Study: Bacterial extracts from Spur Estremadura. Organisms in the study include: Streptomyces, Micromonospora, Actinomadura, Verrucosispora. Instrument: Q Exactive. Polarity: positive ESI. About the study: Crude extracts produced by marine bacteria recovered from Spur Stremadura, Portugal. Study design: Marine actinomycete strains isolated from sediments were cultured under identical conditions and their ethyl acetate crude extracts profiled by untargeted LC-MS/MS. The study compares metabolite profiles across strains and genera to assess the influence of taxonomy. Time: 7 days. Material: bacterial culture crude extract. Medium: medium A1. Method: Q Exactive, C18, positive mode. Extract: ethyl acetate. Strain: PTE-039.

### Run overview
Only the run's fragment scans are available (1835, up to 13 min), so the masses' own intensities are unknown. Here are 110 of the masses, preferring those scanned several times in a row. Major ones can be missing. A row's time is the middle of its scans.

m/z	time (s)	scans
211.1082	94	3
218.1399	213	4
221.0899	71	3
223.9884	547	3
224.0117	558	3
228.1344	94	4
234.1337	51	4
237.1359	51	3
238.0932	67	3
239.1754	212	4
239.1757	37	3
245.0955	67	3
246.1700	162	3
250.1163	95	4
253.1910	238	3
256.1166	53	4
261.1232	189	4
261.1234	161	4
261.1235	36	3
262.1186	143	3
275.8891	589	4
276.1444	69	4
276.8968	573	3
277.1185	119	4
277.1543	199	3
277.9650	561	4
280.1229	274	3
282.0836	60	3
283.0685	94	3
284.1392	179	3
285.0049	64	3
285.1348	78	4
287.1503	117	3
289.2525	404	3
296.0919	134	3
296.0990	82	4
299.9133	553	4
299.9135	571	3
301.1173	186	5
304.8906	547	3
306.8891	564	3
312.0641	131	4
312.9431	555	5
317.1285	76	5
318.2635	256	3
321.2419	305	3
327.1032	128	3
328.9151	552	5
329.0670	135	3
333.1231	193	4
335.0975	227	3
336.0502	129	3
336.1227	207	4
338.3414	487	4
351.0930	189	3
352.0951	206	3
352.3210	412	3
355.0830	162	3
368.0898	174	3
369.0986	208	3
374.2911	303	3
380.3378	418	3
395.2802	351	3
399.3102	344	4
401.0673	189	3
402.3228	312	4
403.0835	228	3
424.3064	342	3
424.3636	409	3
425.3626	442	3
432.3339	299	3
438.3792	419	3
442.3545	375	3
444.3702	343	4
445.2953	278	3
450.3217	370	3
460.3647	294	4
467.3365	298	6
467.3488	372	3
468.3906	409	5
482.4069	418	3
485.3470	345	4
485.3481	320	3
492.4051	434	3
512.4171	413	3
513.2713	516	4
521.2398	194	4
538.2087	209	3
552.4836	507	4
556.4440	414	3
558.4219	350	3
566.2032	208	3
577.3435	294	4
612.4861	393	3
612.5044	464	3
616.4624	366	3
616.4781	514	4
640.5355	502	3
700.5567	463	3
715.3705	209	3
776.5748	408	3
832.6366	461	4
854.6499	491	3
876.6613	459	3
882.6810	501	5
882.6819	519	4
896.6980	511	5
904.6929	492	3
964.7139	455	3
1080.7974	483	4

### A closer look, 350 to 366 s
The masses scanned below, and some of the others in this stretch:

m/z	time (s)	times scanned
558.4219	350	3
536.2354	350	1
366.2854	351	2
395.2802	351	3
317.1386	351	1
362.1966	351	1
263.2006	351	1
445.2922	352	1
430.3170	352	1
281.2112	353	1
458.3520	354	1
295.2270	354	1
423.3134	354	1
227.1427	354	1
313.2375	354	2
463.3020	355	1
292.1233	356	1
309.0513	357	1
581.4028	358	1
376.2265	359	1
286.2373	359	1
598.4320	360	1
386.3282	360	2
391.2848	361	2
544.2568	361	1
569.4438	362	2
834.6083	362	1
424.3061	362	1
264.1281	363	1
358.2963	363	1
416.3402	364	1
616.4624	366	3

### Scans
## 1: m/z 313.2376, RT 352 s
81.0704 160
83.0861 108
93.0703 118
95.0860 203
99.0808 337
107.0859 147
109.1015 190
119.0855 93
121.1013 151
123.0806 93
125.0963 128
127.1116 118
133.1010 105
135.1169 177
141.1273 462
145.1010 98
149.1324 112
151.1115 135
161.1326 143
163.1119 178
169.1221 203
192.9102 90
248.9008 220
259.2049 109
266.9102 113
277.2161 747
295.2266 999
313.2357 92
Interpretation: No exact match. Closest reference: FA 18:2;O ([M+H]+ 297.2424), shifted by +15.9949 (+O). So [M+H]+ of C18H32O4. The formula is firmer than the structure.
Assigned peaks:
- m/z 81.0704 C6H9+
- m/z 83.0861 C6H11+
- m/z 93.0703 C7H9+
- m/z 95.0860 C7H11+
- m/z 99.0808 C6H11O+
- m/z 107.0859 C8H11+
- m/z 109.1015 C8H13+
- m/z 119.0855 C9H11+
- m/z 121.1013 C9H13+
- m/z 123.0806 C8H11O+
- m/z 125.0963 C8H13O+
- m/z 127.1116 C8H15O+
- m/z 133.1010 C10H13+
- m/z 135.1169 C10H15+
- m/z 145.1010 C11H13+
- m/z 149.1324 C11H17+
- m/z 151.1115 C10H15O+
- m/z 161.1326 C12H17+
- m/z 163.1119 C11H15O+
- m/z 169.1221 C10H17O2+
- m/z 259.2049 C18H27O+
- m/z 277.2161 C18H29O2+
- m/z 295.2266 C18H31O3+
- m/z 313.2357 precursor

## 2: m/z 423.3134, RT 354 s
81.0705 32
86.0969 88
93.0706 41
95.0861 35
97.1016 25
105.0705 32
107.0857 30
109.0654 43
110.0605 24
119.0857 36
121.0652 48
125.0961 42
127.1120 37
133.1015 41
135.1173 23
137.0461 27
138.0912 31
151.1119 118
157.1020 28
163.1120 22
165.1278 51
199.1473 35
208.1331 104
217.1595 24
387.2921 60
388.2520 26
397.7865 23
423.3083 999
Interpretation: Mass differences fit 2 H2O to 387.2921. Fragments with one fitting formula: 165.1278 C11H17O+, 163.1120 C11H15O+, 151.1119 C10H15O+, 138.0912 C8H12NO+, 135.1173 C10H15+, 133.1015 C10H13+, 127.1120 C8H15O+, 125.0961 C8H13O+, 121.0652 C8H9O+, 119.0857 C9H11+, 110.0605 C6H8NO+, 109.0654 C7H9O+, 107.0857 C8H11+, 105.0705 C8H9+, 97.1016 C7H13+, 95.0861 C7H11+, 86.0969 C5H12N+, 81.0705 C6H9+. Possible markers: 86.0969 (leucine or isoleucine immonium).

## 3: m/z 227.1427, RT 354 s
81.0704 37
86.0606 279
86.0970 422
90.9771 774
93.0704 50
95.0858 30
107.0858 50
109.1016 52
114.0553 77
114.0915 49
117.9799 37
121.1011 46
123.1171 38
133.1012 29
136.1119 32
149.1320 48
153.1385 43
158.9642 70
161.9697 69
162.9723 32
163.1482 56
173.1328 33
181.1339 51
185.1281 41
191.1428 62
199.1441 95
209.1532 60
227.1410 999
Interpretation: Fragments with one fitting formula: 163.1482 C12H19+, 149.1320 C11H17+, 121.1011 C9H13+, 109.1016 C8H13+, 107.0858 C8H11+, 93.0704 C7H9+.

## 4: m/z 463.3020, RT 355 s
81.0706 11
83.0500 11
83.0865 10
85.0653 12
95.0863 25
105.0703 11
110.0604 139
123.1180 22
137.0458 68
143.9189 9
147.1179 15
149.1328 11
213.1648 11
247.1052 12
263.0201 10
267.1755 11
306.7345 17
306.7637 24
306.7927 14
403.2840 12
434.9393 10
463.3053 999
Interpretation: Fragments with one fitting formula: 149.1328 C11H17+, 137.0458 C5H5N4O+, 110.0604 C6H8NO+, 105.0703 C8H9+, 85.0653 C5H9O+.

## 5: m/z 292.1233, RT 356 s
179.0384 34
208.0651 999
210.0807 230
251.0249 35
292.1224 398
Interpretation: Not annotated.

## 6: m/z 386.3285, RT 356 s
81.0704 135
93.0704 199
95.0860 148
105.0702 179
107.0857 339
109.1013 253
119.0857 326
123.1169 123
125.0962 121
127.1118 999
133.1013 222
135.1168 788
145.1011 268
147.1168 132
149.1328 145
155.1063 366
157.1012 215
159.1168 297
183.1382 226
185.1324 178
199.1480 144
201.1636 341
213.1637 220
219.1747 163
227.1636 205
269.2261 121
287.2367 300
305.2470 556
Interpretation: Fragments with one fitting formula: 159.1168 C12H15+, 157.1012 C12H13+, 149.1328 C11H17+, 147.1168 C11H15+, 145.1011 C11H13+, 135.1168 C10H15+, 133.1013 C10H13+, 127.1118 C8H15O+, 125.0962 C8H13O+, 123.1169 C9H15+, 119.0857 C9H11+, 109.1013 C8H13+, 107.0857 C8H11+, 105.0702 C8H9+, 95.0860 C7H11+, 93.0704 C7H9+, 81.0704 C6H9+.

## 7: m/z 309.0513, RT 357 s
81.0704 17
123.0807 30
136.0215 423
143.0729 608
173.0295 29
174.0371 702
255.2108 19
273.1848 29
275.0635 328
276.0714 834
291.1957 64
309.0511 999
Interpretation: C17H13N2S2+; most likely C17H12N2S2 as [M+H]+. No structure assigned.
Assigned peaks:
- m/z 136.0215 C7H6NS+
- m/z 143.0729 C10H9N+•
- m/z 174.0371 C10H8NS+
- m/z 275.0635 C17H11N2S+
- m/z 276.0714 C17H12N2S+•
- m/z 309.0511 precursor

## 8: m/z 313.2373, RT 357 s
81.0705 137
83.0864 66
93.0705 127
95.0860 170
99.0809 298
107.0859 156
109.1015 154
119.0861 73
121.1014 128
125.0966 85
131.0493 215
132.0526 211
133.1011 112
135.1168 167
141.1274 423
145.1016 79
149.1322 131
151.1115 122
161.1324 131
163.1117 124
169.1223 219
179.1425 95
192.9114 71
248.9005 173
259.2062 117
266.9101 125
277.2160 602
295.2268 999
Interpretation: Composition C18H33O4+; not identified further.
Assigned peaks:
- m/z 81.0705 C6H9+
- m/z 83.0864 C6H11+
- m/z 93.0705 C7H9+
- m/z 95.0860 C7H11+
- m/z 99.0809 C6H11O+
- m/z 107.0859 C8H11+
- m/z 109.1015 C8H13+
- m/z 119.0861 C9H11+
- m/z 121.1014 C9H13+
- m/z 125.0966 C8H13O+
- m/z 131.0493 C9H7O+
- m/z 133.1011 C10H13+
- m/z 135.1168 C10H15+
- m/z 141.1274 C9H17O+
- m/z 145.1016 C11H13+
- m/z 149.1322 C11H17+
- m/z 151.1115 C10H15O+
- m/z 161.1324 C12H17+
- m/z 163.1117 C11H15O+
- m/z 169.1223 C10H17O2+
- m/z 179.1425 C12H19O+
- m/z 259.2062 C18H27O+
- m/z 277.2160 C18H29O2+
- m/z 295.2268 C18H31O3+

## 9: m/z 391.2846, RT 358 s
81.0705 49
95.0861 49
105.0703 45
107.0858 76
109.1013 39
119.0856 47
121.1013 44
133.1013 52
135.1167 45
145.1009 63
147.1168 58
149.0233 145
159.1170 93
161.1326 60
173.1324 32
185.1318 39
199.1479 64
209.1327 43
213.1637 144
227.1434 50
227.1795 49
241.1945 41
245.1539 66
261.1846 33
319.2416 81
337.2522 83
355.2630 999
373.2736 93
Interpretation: C24H40O5, seen as [M+H-H2O]+. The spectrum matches cholic acid, CC(CCC(=O)O)C1CCC2C3C(O)CC4CC(O)CCC4(C)C3CC(O)C12C (MSI level 2). Could also be 1beta,3alpha,7alpha-Trihydroxy-5beta-cholan-24-oic Acid (CC(CCC(=O)O)C1CCC2C3C(O)CC4CC(O)CC(O)C4(C)C3CCC12C).
Assigned peaks:
- m/z 81.0705 C6H9+
- m/z 95.0861 C7H11+
- m/z 105.0703 C8H9+
- m/z 107.0858 C8H11+
- m/z 109.1013 C8H13+
- m/z 119.0856 C9H11+
- m/z 121.1013 C9H13+
- m/z 133.1013 C10H13+
- m/z 135.1167 C10H15+
- m/z 145.1009 C11H13+
- m/z 147.1168 C11H15+
- m/z 149.0233 C8H5O3+
- m/z 159.1170 C12H15+
- m/z 161.1326 C12H17+
- m/z 173.1324 C13H17+
- m/z 185.1318 C14H17+
- m/z 199.1479 C15H19+
- m/z 209.1327 C16H17+
- m/z 213.1637 C16H21+
- m/z 227.1795 C17H23+
- m/z 241.1945 C18H25+
- m/z 245.1539 C16H21O2+
- m/z 319.2416 C24H31+
- m/z 337.2522 C24H33O+
- m/z 355.2630 C24H35O2+
- m/z 373.2736 C24H37O3+

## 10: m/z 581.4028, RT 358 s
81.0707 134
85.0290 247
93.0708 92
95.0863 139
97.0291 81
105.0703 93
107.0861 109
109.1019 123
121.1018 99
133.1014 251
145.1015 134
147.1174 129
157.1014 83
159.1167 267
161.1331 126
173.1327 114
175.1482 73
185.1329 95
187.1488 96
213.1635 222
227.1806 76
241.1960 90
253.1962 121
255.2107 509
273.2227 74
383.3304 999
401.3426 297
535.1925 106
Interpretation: Composition C33H57O8+; not identified further.
Assigned peaks:
- m/z 81.0707 C6H9+
- m/z 85.0290 C4H5O2+
- m/z 93.0708 C7H9+
- m/z 95.0863 C7H11+
- m/z 97.0291 C5H5O2+
- m/z 105.0703 C8H9+
- m/z 107.0861 C8H11+
- m/z 109.1019 C8H13+
- m/z 121.1018 C9H13+
- m/z 133.1014 C10H13+
- m/z 145.1015 C11H13+
- m/z 147.1174 C11H15+
- m/z 157.1014 C12H13+
- m/z 159.1167 C12H15+
- m/z 161.1331 C12H17+
- m/z 173.1327 C13H17+
- m/z 175.1482 C13H19+
- m/z 185.1329 C14H17+
- m/z 187.1488 C14H19+
- m/z 213.1635 C16H21+
- m/z 241.1960 C18H25+
- m/z 253.1962 C19H25+
- m/z 255.2107 C19H27+
- m/z 383.3304 C27H43O+
- m/z 401.3426 C27H45O2+

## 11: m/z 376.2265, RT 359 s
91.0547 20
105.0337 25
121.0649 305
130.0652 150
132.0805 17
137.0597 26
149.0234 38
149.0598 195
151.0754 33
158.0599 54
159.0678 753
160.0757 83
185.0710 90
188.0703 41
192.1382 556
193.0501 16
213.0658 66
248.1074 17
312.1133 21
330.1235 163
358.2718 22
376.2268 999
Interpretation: Best ion formula, uncertain: C25H30NO2+. A better scan would help confirm this.
Assigned peaks:
- m/z 121.0649 C8H9O+
- m/z 130.0652 C9H8N+
- m/z 149.0598 C9H9O2+
- m/z 151.0754 C9H11O2+
- m/z 158.0599 C10H8NO+
- m/z 159.0678 C10H9NO+•
- m/z 160.0757 C10H10NO+
- m/z 188.0703 C11H10NO2+
- m/z 192.1382 C12H18NO+
- m/z 376.2268 precursor

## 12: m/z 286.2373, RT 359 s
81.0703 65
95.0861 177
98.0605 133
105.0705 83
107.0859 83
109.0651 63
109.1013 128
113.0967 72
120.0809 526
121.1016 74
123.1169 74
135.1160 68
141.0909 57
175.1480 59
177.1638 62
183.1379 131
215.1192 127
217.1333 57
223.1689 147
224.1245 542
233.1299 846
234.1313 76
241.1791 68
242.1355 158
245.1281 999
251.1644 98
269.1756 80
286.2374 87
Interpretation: Composition C16H32NO3+; not identified further. A better scan would help confirm this. Much of the strong signal is not assigned to this ion.

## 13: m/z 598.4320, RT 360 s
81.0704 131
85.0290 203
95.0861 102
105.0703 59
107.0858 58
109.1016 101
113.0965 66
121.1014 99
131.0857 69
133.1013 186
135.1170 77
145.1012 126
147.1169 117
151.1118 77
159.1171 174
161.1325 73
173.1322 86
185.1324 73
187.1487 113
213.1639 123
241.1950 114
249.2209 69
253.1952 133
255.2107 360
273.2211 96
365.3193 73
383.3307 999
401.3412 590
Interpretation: C33H60NO8+; most likely C33H56O8 as [M+NH4]+. No structure assigned.
Assigned peaks:
- m/z 81.0704 C6H9+
- m/z 85.0290 C4H5O2+
- m/z 95.0861 C7H11+
- m/z 105.0703 C8H9+
- m/z 107.0858 C8H11+
- m/z 109.1016 C8H13+
- m/z 113.0965 C7H13O+
- m/z 121.1014 C9H13+
- m/z 131.0857 C10H11+
- m/z 133.1013 C10H13+
- m/z 135.1170 C10H15+
- m/z 145.1012 C11H13+
- m/z 147.1169 C11H15+
- m/z 151.1118 C10H15O+
- m/z 159.1171 C12H15+
- m/z 161.1325 C12H17+
- m/z 173.1322 C13H17+
- m/z 185.1324 C14H17+
- m/z 187.1487 C14H19+
- m/z 213.1639 C16H21+
- m/z 241.1950 C18H25+
- m/z 249.2209 C17H29O+
- m/z 253.1952 C19H25+
- m/z 255.2107 C19H27+
- m/z 273.2211 C19H29O+
- m/z 401.3412 C27H45O2+

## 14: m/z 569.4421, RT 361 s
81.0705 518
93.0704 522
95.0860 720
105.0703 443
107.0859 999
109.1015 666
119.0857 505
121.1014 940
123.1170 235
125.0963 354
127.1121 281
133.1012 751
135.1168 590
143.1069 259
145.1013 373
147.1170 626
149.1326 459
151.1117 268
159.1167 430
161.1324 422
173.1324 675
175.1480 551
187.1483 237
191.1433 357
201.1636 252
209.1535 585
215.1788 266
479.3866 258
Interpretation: Ranked ion formulas (unconfirmed): C33H61O7+, score 0.76. Top candidate: [M+H]+ of C33H60O7. If C33H61O7+: assigned ions: 479.3866 C33H51O2+, 215.1788 C16H23+, 209.1535 C13H21O2+, 201.1636 C15H21+, 191.1433 C13H19O+, 187.1483 C14H19+, 175.1480 C13H19+, 173.1324 C13H17+, 161.1324 C12H17+, 159.1167 C12H15+, 151.1117 C10H15O+, 149.1326 C11H17+, 147.1170 C11H15+, 145.1013 C11H13+, 143.1069 C8H15O2+, 135.1168 C10H15+, 133.1012 C10H13+, 127.1121 C8H15O+, 125.0963 C8H13O+, 123.1170 C9H15+, 121.1014 C9H13+, 119.0857 C9H11+, 109.1015 C8H13+, 107.0859 C8H11+, 105.0703 C8H9+, 95.0860 C7H11+, 93.0704 C7H9+, 81.0705 C6H9+.

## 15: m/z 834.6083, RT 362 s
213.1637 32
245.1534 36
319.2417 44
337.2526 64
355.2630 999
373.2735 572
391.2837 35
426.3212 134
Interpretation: Comes out with scan 9, and together they fit one molecule, C24H40O5, as [M+H-H2O]+ there and [2M+NH4]+ here. That would make the ion C48H84NO10+.
Assigned peaks:
- m/z 319.2417 C24H31+
- m/z 337.2526 C24H33O+
- m/z 355.2630 C24H35O2+
- m/z 373.2735 C24H37O3+
- m/z 426.3212 C24H44NO5+

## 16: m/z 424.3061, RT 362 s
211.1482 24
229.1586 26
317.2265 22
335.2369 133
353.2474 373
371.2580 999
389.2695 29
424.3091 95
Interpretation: [M+NH4]+ of C24H38O5; best candidate, uncertain: 3-Dehydrocholic acid, CC(CCC(=O)O)C1CCC2C3C(O)CC4CC(=O)CCC4(C)C3CC(O)C12C.
Ranked candidates for C24H38O5 [M+NH4]+:
- 3-Dehydrocholic acid, CC(CCC(=O)O)C1CCC2C3C(O)CC4CC(=O)CCC4(C)C3CC(O)C12C (53%)
- none of these (47%)
Assigned peaks:
- m/z 335.2369 C24H31O+
- m/z 353.2474 C24H33O2+
- m/z 371.2580 C24H35O3+
- m/z 424.3091 precursor

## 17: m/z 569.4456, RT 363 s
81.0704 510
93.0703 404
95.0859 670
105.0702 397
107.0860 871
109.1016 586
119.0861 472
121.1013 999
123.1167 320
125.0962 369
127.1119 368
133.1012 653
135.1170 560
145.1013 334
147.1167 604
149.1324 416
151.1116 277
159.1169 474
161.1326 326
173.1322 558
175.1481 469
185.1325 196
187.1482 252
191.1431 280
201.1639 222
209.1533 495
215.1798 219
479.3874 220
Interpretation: Fragments with one fitting formula: 173.1322 C13H17+, 161.1326 C12H17+, 159.1169 C12H15+, 151.1116 C10H15O+, 149.1324 C11H17+, 147.1167 C11H15+, 145.1013 C11H13+, 135.1170 C10H15+, 133.1012 C10H13+, 127.1119 C8H15O+, 125.0962 C8H13O+, 123.1167 C9H15+, 121.1013 C9H13+, 119.0861 C9H11+, 109.1016 C8H13+, 107.0860 C8H11+, 105.0702 C8H9+, 95.0859 C7H11+, 93.0703 C7H9+, 81.0704 C6H9+. Ranked ion formulas (unconfirmed): C32H62N2O4P+, score 0.17.

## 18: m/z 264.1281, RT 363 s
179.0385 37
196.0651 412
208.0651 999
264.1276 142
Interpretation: C12H18N5S+; most likely C12H17N5S as [M+H]+. No structure assigned. Class: Imidazopyrimidines.
Ranked candidates for C12H17N5S [M+H]+:
- CSc1nc(NCC=C(C)C)c2ncn(C)c2n1 (50%)
- CSc1nc(NCC=C(C)C)c2c(ncn2C)n1 (9%)
- CSc1nc(NCC=C(C)C)c2n[nH]c(C)c2n1 (3%)
- none of these (38%)
Assigned peaks:
- m/z 196.0651 C7H10N5S+
- m/z 208.0651 C8H10N5S+
- m/z 264.1276 precursor

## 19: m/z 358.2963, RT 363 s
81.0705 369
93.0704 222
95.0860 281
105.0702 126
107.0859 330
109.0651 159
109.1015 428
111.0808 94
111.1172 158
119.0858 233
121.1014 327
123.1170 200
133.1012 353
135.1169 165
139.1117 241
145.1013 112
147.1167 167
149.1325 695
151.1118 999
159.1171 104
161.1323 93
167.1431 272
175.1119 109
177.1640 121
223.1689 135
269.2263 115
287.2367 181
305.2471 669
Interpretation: C20H40NO4+; most likely C20H36O4 as [M+NH4]+. No structure assigned.
Assigned peaks:
- m/z 81.0705 C6H9+
- m/z 93.0704 C7H9+
- m/z 95.0860 C7H11+
- m/z 105.0702 C8H9+
- m/z 107.0859 C8H11+
- m/z 109.0651 C7H9O+
- m/z 109.1015 C8H13+
- m/z 111.0808 C7H11O+
- m/z 111.1172 C8H15+
- m/z 119.0858 C9H11+
- m/z 121.1014 C9H13+
- m/z 123.1170 C9H15+
- m/z 133.1012 C10H13+
- m/z 135.1169 C10H15+
- m/z 139.1117 C9H15O+
- m/z 145.1013 C11H13+
- m/z 147.1167 C11H15+
- m/z 149.1325 C11H17+
- m/z 151.1118 C10H15O+
- m/z 159.1171 C12H15+
- m/z 161.1323 C12H17+
- m/z 167.1431 C11H19O+
- m/z 175.1119 C12H15O+
- m/z 177.1640 C13H21+
- m/z 269.2263 C20H29+
- m/z 287.2367 C20H31O+
- m/z 305.2471 C20H33O2+

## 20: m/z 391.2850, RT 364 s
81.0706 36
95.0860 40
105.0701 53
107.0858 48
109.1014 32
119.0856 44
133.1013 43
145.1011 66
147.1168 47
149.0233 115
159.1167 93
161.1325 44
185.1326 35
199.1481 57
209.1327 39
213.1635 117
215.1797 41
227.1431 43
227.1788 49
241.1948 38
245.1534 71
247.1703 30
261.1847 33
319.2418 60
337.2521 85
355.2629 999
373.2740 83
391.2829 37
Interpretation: Neutral formula C24H40O5 ([M+H-H2O]+); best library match cholic acid, SMILES CC(CCC(=O)O)C1CCC2C3C(O)CC4CC(O)CCC4(C)C3CC(O)C12C.
Assigned peaks:
- m/z 81.0706 C6H9+
- m/z 95.0860 C7H11+
- m/z 105.0701 C8H9+
- m/z 107.0858 C8H11+
- m/z 109.1014 C8H13+
- m/z 119.0856 C9H11+
- m/z 133.1013 C10H13+
- m/z 145.1011 C11H13+
- m/z 147.1168 C11H15+
- m/z 149.0233 C8H5O3+
- m/z 159.1167 C12H15+
- m/z 161.1325 C12H17+
- m/z 185.1326 C14H17+
- m/z 199.1481 C15H19+
- m/z 209.1327 C16H17+
- m/z 213.1635 C16H21+
- m/z 215.1797 C16H23+
- m/z 227.1788 C17H23+
- m/z 241.1948 C18H25+
- m/z 245.1534 C16H21O2+
- m/z 247.1703 C16H23O2+
- m/z 319.2418 C24H31+
- m/z 337.2521 C24H33O+
- m/z 355.2629 C24H35O2+
- m/z 373.2740 C24H37O3+
- m/z 391.2829 precursor

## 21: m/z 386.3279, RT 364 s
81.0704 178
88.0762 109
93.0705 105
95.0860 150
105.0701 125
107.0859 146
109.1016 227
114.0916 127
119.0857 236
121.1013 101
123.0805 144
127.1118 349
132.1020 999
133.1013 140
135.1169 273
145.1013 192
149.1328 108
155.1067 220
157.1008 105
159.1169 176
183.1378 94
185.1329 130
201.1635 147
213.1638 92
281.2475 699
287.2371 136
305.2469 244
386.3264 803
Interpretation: Best ion formula, uncertain: C22H44NO4+. A better scan would help confirm this.
Assigned peaks:
- m/z 81.0704 C6H9+
- m/z 88.0762 C4H10NO+
- m/z 93.0705 C7H9+
- m/z 95.0860 C7H11+
- m/z 105.0701 C8H9+
- m/z 107.0859 C8H11+
- m/z 109.1016 C8H13+
- m/z 114.0916 C6H12NO+
- m/z 119.0857 C9H11+
- m/z 121.1013 C9H13+
- m/z 123.0805 C8H11O+
- m/z 127.1118 C8H15O+
- m/z 132.1020 C6H14NO2+
- m/z 133.1013 C10H13+
- m/z 135.1169 C10H15+
- m/z 145.1013 C11H13+
- m/z 149.1328 C11H17+
- m/z 155.1067 C9H15O2+
- m/z 157.1008 C12H13+
- m/z 159.1169 C12H15+
- m/z 183.1378 C11H19O2+
- m/z 185.1329 C14H17+
- m/z 201.1635 C15H21+
- m/z 281.2475 C18H33O2+
- m/z 287.2371 C20H31O+
- m/z 305.2469 C20H33O2+
- m/z 386.3264 precursor

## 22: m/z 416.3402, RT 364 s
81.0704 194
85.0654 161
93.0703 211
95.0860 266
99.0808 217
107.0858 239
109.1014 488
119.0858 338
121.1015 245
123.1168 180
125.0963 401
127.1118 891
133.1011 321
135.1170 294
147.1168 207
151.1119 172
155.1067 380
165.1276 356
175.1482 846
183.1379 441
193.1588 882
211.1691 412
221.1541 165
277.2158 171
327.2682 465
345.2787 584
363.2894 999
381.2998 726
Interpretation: Fragments with one fitting formula: 165.1276 C11H17O+, 155.1067 C9H15O2+, 151.1119 C10H15O+, 147.1168 C11H15+, 135.1170 C10H15+, 133.1011 C10H13+, 127.1118 C8H15O+, 125.0963 C8H13O+, 123.1168 C9H15+, 121.1015 C9H13+, 119.0858 C9H11+, 109.1014 C8H13+, 107.0858 C8H11+, 99.0808 C6H11O+, 95.0860 C7H11+, 93.0703 C7H9+, 85.0654 C5H9O+, 81.0704 C6H9+.

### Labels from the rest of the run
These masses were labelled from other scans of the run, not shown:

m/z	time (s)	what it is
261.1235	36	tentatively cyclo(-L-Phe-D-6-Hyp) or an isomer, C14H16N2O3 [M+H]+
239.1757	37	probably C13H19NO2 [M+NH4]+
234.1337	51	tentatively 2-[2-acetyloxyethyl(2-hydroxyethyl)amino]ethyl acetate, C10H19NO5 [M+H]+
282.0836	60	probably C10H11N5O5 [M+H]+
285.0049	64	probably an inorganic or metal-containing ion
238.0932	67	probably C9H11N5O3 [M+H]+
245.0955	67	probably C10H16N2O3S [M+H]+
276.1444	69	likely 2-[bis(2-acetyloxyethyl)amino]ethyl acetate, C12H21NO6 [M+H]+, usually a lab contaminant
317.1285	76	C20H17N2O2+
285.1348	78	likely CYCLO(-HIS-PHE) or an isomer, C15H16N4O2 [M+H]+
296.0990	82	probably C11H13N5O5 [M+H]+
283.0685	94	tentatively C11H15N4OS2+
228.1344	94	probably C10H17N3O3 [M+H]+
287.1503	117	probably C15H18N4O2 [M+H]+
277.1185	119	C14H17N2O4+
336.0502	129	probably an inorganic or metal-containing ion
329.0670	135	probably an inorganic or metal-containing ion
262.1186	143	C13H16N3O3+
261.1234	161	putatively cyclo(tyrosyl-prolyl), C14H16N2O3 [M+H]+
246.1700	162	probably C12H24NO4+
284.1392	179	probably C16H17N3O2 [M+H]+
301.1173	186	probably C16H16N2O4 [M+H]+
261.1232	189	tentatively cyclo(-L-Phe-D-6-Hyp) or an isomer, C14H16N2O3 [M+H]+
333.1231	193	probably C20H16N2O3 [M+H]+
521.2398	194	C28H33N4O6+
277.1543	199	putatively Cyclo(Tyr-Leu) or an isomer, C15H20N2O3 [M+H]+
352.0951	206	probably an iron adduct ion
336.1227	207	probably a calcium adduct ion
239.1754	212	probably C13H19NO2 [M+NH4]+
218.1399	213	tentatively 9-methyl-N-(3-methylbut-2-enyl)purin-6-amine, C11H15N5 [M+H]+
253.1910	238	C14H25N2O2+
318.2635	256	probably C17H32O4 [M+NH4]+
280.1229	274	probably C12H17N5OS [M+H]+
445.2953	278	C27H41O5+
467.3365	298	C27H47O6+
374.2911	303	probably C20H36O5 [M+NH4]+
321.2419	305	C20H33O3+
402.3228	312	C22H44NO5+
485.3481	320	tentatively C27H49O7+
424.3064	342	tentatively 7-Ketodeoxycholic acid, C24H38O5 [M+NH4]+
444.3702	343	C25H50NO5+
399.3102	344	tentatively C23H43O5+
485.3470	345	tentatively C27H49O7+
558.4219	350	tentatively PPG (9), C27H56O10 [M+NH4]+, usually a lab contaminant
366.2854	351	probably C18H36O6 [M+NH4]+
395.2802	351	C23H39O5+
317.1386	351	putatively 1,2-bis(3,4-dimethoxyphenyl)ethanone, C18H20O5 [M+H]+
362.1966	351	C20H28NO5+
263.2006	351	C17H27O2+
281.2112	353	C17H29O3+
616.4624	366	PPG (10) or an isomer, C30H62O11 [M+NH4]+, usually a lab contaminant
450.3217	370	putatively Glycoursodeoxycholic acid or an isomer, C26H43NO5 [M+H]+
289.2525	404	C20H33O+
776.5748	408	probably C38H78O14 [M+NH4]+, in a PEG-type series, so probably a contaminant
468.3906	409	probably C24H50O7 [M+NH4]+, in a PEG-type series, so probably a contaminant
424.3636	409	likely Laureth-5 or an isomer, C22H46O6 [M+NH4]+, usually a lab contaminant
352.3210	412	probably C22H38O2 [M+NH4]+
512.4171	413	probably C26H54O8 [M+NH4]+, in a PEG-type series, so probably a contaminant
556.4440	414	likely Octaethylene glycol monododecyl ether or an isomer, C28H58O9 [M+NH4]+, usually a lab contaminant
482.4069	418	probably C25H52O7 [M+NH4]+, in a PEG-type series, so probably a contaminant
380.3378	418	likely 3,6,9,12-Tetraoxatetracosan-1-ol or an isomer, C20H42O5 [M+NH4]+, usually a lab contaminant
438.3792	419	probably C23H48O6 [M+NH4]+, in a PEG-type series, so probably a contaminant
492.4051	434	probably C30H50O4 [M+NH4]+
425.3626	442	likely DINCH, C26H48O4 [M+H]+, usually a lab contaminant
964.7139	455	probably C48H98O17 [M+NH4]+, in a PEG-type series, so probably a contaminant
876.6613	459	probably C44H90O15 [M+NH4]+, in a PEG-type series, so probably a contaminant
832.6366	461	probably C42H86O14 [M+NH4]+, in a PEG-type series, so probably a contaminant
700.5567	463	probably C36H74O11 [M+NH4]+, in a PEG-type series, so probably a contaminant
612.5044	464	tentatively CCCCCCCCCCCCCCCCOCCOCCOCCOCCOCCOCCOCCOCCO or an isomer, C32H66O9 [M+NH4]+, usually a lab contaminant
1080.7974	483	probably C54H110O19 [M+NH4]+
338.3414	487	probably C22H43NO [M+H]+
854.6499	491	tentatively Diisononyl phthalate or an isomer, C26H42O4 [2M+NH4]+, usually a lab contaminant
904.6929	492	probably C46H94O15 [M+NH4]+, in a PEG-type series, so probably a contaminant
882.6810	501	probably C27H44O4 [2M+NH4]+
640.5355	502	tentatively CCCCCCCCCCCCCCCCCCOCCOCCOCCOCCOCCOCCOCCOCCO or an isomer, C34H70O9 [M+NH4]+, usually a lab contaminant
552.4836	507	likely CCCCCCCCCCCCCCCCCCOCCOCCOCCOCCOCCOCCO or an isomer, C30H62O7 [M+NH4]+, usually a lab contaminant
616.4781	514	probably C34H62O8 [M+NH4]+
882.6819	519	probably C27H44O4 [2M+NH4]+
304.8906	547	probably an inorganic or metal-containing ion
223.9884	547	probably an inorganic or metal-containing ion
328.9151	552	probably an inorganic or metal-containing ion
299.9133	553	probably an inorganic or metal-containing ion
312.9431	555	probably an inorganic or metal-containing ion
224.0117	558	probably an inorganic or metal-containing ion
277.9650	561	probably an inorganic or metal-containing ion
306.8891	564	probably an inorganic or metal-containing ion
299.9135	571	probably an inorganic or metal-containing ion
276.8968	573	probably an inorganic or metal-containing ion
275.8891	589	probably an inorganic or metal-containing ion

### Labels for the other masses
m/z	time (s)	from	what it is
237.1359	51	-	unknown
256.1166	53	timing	probably [M+Na]+ of the molecule that gives 234.1337 (C10H19NO5)
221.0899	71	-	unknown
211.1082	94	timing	probably [M+H-NH3]+ of the molecule that gives 228.1344 (C10H17N3O3)
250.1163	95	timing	probably [M+Na]+ of the molecule that gives 228.1344 (C10H17N3O3)
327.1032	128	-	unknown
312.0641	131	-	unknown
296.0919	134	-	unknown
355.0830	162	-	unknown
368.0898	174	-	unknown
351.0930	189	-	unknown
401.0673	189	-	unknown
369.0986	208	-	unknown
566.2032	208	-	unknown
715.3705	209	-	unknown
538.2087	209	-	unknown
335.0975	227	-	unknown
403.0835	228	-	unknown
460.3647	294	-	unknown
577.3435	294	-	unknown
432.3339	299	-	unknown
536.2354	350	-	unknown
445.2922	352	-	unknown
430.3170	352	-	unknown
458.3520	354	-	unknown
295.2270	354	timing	probably [M+H-H2O]+ of the molecule that gives 313.2375 (C18H32O4)
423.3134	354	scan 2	unknown
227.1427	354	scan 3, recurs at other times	unknown (perhaps background, or a peak's tail)
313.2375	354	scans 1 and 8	probably C18H32O4 [M+H]+
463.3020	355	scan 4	unknown
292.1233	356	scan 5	unknown
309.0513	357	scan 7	probably C17H12N2S2 [M+H]+
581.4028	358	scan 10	C33H57O8+
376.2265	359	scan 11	tentatively C25H30NO2+
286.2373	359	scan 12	probably C16H32NO3+ (the spectrum may be mixed)
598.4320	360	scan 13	probably C33H56O8 [M+NH4]+
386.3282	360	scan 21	tentatively C22H44NO4+
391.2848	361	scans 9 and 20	putatively cholic acid or an isomer, C24H40O5 [M+H-H2O]+
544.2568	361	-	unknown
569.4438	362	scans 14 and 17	unknown
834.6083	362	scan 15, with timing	probably [2M+NH4]+ of the molecule that gives 391.2848 (putatively cholic acid or an isomer)
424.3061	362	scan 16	tentatively 3-Dehydrocholic acid, C24H38O5 [M+NH4]+
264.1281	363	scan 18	probably C12H17N5S [M+H]+
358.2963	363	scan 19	probably C20H36O4 [M+NH4]+
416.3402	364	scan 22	unknown
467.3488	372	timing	probably [M+NH4]+ of the molecule that gives 450.3217 (putatively Glycoursodeoxycholic acid or an isomer)
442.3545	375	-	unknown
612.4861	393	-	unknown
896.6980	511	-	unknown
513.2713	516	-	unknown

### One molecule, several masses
- At 51 s, 2 masses probably come from one molecule, tentatively 2-[2-acetyloxyethyl(2-hydroxyethyl)amino]ethyl acetate (C10H19NO5): 234.1337 [M+H]+ and 256.1166 [M+Na]+.
- At 94 s, 3 masses probably come from one molecule, C10H17N3O3: 228.1344 [M+H]+, 250.1163 [M+Na]+ and 211.1082 [M+H-NH3]+.
- At 354 s, 2 masses probably come from one molecule, C18H32O4: 313.2375 [M+H]+ and 295.2270 [M+H-H2O]+.
- At 361 s, 2 masses probably come from one molecule, putatively cholic acid or an isomer (C24H40O5): 391.2848 [M+H-H2O]+ and 834.6083 [2M+NH4]+.
- At 370 s, 2 masses probably come from one molecule, putatively Glycoursodeoxycholic acid or an isomer (C26H43NO5): 450.3217 [M+H]+ and 467.3488 [M+NH4]+.